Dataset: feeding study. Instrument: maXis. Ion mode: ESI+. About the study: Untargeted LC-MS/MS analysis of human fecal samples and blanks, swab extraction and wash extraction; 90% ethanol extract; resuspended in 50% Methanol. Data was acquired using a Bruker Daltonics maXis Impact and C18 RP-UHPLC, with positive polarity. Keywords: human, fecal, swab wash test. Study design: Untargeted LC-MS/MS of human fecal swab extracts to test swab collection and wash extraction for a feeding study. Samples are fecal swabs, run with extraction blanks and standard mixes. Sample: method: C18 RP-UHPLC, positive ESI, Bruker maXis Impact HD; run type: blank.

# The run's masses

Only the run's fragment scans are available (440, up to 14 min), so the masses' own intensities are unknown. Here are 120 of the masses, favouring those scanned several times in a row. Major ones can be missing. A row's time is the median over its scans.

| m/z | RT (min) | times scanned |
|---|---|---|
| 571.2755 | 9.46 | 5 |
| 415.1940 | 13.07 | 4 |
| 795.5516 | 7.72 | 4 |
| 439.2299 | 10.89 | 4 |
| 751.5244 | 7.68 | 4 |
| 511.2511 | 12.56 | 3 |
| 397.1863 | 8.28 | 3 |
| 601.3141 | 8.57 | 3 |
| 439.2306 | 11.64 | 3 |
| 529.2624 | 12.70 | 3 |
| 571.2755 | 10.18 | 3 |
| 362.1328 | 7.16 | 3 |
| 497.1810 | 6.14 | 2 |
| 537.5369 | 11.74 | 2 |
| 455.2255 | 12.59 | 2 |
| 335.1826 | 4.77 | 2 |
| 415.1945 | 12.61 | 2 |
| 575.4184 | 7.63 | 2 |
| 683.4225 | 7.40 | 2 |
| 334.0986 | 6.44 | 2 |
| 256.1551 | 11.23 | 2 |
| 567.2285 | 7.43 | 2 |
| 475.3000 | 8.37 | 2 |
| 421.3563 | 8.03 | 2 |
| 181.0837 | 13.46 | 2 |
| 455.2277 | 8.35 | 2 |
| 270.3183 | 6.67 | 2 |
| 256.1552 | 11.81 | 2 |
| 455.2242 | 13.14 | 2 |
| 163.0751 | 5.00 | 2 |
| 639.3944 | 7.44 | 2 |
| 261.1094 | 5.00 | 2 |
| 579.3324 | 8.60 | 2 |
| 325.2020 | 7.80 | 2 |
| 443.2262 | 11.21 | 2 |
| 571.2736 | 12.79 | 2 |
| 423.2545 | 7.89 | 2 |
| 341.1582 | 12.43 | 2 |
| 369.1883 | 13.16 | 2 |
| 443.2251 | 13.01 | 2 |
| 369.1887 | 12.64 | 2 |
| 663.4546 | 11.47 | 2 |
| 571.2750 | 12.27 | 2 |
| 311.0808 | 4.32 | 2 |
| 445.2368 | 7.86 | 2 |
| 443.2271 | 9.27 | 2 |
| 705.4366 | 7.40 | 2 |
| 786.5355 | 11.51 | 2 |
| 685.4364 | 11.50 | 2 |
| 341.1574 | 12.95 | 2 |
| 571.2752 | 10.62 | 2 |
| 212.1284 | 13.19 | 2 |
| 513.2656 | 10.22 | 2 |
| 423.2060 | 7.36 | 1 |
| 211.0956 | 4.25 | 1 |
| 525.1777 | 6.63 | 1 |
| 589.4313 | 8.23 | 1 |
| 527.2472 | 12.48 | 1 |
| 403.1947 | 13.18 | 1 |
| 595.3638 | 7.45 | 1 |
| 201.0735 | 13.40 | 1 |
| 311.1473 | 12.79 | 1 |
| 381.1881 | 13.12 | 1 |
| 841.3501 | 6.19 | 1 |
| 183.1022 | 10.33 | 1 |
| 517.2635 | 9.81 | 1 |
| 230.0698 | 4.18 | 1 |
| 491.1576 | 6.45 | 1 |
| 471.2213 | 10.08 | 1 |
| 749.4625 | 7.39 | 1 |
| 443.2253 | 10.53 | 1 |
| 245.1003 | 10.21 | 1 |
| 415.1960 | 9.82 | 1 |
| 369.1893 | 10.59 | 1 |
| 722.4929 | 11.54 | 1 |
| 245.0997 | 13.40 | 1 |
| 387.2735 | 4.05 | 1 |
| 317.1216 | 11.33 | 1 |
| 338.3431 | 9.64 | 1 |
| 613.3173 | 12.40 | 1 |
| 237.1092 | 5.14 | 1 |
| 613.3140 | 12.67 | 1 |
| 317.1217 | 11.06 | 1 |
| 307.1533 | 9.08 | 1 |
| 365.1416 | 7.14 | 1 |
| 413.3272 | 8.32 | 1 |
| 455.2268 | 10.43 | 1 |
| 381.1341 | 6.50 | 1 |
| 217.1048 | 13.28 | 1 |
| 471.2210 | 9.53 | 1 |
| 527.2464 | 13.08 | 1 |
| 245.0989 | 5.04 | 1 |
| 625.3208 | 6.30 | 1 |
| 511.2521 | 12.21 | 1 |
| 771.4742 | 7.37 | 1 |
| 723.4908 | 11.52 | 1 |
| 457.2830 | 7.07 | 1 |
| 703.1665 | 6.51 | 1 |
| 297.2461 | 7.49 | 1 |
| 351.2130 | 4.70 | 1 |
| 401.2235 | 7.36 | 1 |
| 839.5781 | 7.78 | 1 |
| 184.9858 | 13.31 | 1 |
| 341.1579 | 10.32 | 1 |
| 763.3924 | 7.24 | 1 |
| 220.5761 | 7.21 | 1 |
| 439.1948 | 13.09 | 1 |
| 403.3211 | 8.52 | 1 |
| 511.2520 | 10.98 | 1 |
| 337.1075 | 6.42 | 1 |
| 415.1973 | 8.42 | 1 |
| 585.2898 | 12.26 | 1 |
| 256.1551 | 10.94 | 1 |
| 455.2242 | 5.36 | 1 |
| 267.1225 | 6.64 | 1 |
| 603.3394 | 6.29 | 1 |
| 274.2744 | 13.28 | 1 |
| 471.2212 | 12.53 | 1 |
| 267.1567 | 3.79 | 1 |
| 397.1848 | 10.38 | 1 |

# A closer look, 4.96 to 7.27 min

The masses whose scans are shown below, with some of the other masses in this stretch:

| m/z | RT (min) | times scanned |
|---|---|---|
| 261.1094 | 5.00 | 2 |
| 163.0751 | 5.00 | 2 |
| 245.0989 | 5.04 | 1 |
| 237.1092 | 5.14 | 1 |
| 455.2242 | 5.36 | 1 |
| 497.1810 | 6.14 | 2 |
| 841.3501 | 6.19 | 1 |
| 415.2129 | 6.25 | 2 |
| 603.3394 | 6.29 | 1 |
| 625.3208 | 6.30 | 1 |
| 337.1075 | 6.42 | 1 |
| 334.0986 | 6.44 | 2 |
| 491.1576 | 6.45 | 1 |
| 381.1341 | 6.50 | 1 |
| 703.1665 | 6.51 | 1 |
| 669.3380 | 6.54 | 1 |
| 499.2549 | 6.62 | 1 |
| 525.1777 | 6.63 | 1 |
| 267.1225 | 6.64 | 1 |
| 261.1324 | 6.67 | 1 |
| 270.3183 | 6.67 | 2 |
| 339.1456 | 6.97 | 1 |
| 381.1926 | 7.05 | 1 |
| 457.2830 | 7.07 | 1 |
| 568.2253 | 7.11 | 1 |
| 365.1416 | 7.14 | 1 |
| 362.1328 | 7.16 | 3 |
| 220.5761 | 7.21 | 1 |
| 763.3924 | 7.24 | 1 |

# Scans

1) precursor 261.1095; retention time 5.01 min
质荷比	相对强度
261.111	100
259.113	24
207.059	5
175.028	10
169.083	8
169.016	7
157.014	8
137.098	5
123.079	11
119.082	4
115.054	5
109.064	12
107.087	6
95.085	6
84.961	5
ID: Ion formula probably C13H18NaO4+. A better scan would help confirm this.

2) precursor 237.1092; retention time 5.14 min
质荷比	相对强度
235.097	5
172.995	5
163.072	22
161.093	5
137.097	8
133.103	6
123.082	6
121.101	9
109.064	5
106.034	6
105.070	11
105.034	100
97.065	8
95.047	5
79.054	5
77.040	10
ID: No confident formula. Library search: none.

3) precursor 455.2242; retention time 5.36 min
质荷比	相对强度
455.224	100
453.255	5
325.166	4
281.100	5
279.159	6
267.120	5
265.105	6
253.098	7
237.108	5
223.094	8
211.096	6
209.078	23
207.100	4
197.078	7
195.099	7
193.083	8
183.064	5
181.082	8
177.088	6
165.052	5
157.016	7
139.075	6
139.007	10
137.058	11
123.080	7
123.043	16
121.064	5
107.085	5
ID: Ion formula probably C21H36NaO9+.
Assigned peaks:
  107.085 C8H11+
  139.075 C8H11O2+
  165.052 C7H10NaO3+
  211.096 C11H15O4+
  223.094 C10H16NaO4+
  265.105 C12H18NaO5+
  281.100 C12H18NaO6+
  325.166 C17H25O6+
  455.224 C21H36NaO9+ (precursor)

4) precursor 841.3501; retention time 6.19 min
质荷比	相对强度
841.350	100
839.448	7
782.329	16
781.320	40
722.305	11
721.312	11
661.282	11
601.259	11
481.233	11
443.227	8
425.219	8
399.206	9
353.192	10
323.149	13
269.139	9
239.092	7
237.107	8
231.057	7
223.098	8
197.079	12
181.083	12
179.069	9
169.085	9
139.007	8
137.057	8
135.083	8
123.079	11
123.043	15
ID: Precursor loses C6H12O6 to 661.282. No confident formula. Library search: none.

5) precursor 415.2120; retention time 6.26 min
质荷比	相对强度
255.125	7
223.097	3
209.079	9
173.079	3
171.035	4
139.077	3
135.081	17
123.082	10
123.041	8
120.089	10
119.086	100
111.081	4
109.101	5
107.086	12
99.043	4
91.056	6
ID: Ion formula probably C24H31O6+. A better scan would help confirm this. (p = 0.75).
Assigned peaks:
  91.056 C7H7+
  99.043 C5H7O2+
  107.086 C8H11+
  109.101 C8H13+
  119.086 C9H11+
  135.081 C9H11O+

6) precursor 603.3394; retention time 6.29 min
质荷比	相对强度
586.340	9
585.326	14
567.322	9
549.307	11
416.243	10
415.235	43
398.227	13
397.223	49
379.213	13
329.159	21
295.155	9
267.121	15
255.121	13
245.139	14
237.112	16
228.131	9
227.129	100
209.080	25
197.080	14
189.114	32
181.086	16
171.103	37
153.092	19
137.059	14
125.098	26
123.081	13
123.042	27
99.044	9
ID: Ion formula probably C30H51O12+.
Assigned peaks:
  99.044 C5H7O2+
  125.098 C8H13O+
  153.092 C9H13O2+
  171.103 C9H15O3+
  189.114 C9H17O4+
  227.129 C12H19O4+
  245.139 C12H21O5+
  329.159 C16H25O7+
  379.213 C21H31O6+
  397.223 C21H33O7+
  415.235 C21H35O8+
  549.307 C30H45O9+
  567.322 C30H47O10+
  585.326 C30H49O11+

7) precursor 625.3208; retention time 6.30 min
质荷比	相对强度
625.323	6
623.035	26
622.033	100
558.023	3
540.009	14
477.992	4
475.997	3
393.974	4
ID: Ion formula probably C30H50NaO12+. Another ion of the same compound would help confirm this. Some main peaks are unassigned, so the spectrum may be mixed.

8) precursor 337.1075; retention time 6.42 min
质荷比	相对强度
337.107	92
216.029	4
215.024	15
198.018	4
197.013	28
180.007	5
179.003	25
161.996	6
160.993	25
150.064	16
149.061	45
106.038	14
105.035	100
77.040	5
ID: [M+Na]+ of C18H18O5, probably Diethylene glycol dibenzoate, O=C(OCCOCCOC(=O)c1ccccc1)c1ccccc1. (p = 0.88). Class: Benzene and substituted derivatives.
Candidates for C18H18O5 [M+Na]+, with the chance of each:
  Diethylene glycol dibenzoate, O=C(OCCOCCOC(=O)c1ccccc1)c1ccccc1, p=0.88
  something else, p=0.12
Assigned peaks:
  77.040 C6H5+ phenyl
  105.035 C7H5O+ benzoyl
  149.061 C9H9O2+ (piece *CCOC(=O)c1ccccc1)
  337.107 C18H18NaO5+ (precursor)

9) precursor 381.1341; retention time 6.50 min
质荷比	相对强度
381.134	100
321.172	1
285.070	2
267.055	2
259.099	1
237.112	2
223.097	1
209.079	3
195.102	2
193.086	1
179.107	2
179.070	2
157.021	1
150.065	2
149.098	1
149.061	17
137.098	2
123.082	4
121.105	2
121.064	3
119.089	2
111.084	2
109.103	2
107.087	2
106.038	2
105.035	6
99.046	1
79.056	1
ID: Tentatively Triethylene glycol dibenzoate, O=C(OCCOCCOCCOC(=O)c1ccccc1)c1ccccc1 (C20H22O6, [M+Na]+). Another ion of the same compound would help confirm this. (p = 0.52).
Assigned peaks:
  79.056 C6H7+
  105.035 C7H5O+
  107.087 C8H11+
  149.061 C9H9O2+
  179.107 C11H15O2+
  223.097 C12H15O4+
  259.099 C15H15O4+
  381.134 C20H22NaO6+ (precursor)

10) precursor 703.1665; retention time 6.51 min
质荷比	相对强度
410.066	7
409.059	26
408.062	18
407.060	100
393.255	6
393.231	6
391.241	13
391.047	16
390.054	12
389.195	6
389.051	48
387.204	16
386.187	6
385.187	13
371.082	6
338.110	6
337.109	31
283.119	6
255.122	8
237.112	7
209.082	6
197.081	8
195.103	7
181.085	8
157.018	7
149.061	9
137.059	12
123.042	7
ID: Candidate ion formulas, none certain: C28H35N2O17S+ 0.10. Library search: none.

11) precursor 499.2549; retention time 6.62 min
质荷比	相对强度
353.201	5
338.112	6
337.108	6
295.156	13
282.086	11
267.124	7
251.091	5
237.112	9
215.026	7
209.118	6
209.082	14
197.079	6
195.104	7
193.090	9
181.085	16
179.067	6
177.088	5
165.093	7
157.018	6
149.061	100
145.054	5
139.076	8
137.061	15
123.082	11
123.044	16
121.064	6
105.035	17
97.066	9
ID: Small ions: 97.066 C6H9O+. No confident formula. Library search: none.

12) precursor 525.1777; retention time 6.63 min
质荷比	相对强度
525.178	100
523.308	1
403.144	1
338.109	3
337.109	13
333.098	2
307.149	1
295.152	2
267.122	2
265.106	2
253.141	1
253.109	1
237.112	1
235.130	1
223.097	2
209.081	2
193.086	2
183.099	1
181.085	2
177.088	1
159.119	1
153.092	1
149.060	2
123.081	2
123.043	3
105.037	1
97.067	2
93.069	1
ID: Candidate ion formulas, none certain: C32H26N2NaO4+ 0.33. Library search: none.

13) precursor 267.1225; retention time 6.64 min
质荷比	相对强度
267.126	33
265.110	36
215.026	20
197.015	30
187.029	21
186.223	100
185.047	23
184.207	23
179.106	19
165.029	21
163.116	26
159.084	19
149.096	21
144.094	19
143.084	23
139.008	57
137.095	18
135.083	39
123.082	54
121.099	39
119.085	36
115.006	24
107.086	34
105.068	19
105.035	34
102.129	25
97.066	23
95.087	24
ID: Precursor loses C6H10O5 to 105.068. Small ions: 107.086 C8H11+, 102.129 C6H16N+, 95.087 C7H11+. No confident formula. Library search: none.

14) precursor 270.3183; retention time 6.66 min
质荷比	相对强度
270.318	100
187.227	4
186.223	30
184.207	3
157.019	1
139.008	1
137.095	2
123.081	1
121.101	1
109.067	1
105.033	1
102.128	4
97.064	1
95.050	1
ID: The ion is C18H40N+. A better scan would help confirm this. (p = 0.95).
Assigned peaks:
  102.128 C6H16N+
  184.207 C12H26N+
  186.223 C12H28N+
  270.318 C18H40N+ (precursor)

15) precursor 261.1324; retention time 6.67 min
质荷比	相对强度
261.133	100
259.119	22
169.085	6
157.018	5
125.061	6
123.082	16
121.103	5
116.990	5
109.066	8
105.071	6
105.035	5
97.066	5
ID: Candidate ion formulas, none certain: C12H21O6+ 0.58. If right, neutral C12H20O6, [M+H]+. If C12H21O6+: fragment formulas: 169.085 C9H13O3+, 125.061 C7H9O2+, 121.103 C9H13+, 109.066 C7H9O+, 105.071 C8H9+, 97.066 C6H9O+. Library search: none.

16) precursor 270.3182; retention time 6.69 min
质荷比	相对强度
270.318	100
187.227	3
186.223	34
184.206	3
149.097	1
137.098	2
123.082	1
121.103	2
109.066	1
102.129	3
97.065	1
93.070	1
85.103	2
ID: Ion formula probably C18H40N+. A better scan would help confirm this. (p = 0.82).
Assigned peaks:
  85.103 C6H13+
  102.129 C6H16N+
  184.206 C12H26N+
  186.223 C12H28N+
  270.318 C18H40N+ (precursor)

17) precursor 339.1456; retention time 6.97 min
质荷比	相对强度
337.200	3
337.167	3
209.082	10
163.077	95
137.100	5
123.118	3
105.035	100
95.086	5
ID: Candidate ion formulas, none certain: C14H27O7S+ 0.10. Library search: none.

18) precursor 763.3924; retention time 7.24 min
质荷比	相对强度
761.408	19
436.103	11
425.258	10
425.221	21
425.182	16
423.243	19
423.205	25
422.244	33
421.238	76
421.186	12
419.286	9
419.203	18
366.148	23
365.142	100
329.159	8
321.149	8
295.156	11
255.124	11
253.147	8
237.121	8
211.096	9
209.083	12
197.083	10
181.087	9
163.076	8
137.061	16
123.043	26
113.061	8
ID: Small ions: 113.061 C6H9O2+. No confident formula. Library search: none.

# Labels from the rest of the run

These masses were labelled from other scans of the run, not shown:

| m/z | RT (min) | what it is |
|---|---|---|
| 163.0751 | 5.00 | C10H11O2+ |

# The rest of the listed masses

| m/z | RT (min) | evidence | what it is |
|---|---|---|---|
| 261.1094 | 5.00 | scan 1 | tentatively C13H18NaO4+ |
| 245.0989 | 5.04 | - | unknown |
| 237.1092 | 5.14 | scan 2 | unknown |
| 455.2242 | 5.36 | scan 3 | tentatively C21H36NaO9+ |
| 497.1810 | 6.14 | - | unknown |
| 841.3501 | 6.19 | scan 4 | unknown |
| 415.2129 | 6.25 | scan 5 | tentatively C24H31O6+ |
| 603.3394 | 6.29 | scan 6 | tentatively C30H51O12+ |
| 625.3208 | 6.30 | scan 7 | tentatively C30H50NaO12+ (the spectrum may be mixed) |
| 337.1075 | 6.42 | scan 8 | likely Diethylene glycol dibenzoate, C18H18O5 [M+Na]+, usually a lab contaminant |
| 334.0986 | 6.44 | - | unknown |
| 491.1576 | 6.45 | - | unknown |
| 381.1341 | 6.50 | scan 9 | tentatively Triethylene glycol dibenzoate, C20H22O6 [M+Na]+, usually a lab contaminant |
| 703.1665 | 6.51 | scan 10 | unknown |
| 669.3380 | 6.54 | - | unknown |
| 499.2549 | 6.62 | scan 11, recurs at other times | unknown (perhaps background, or a peak's tail) |
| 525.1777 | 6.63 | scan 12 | unknown |
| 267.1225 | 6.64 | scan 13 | unknown |
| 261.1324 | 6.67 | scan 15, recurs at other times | unknown (perhaps background, or a peak's tail) |
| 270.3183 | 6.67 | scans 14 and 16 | probably C18H40N+ |
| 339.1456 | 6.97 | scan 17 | unknown |
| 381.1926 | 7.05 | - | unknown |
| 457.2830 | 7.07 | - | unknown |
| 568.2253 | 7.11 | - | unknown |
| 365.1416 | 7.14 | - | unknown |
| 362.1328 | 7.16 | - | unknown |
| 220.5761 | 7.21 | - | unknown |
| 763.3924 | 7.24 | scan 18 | unknown |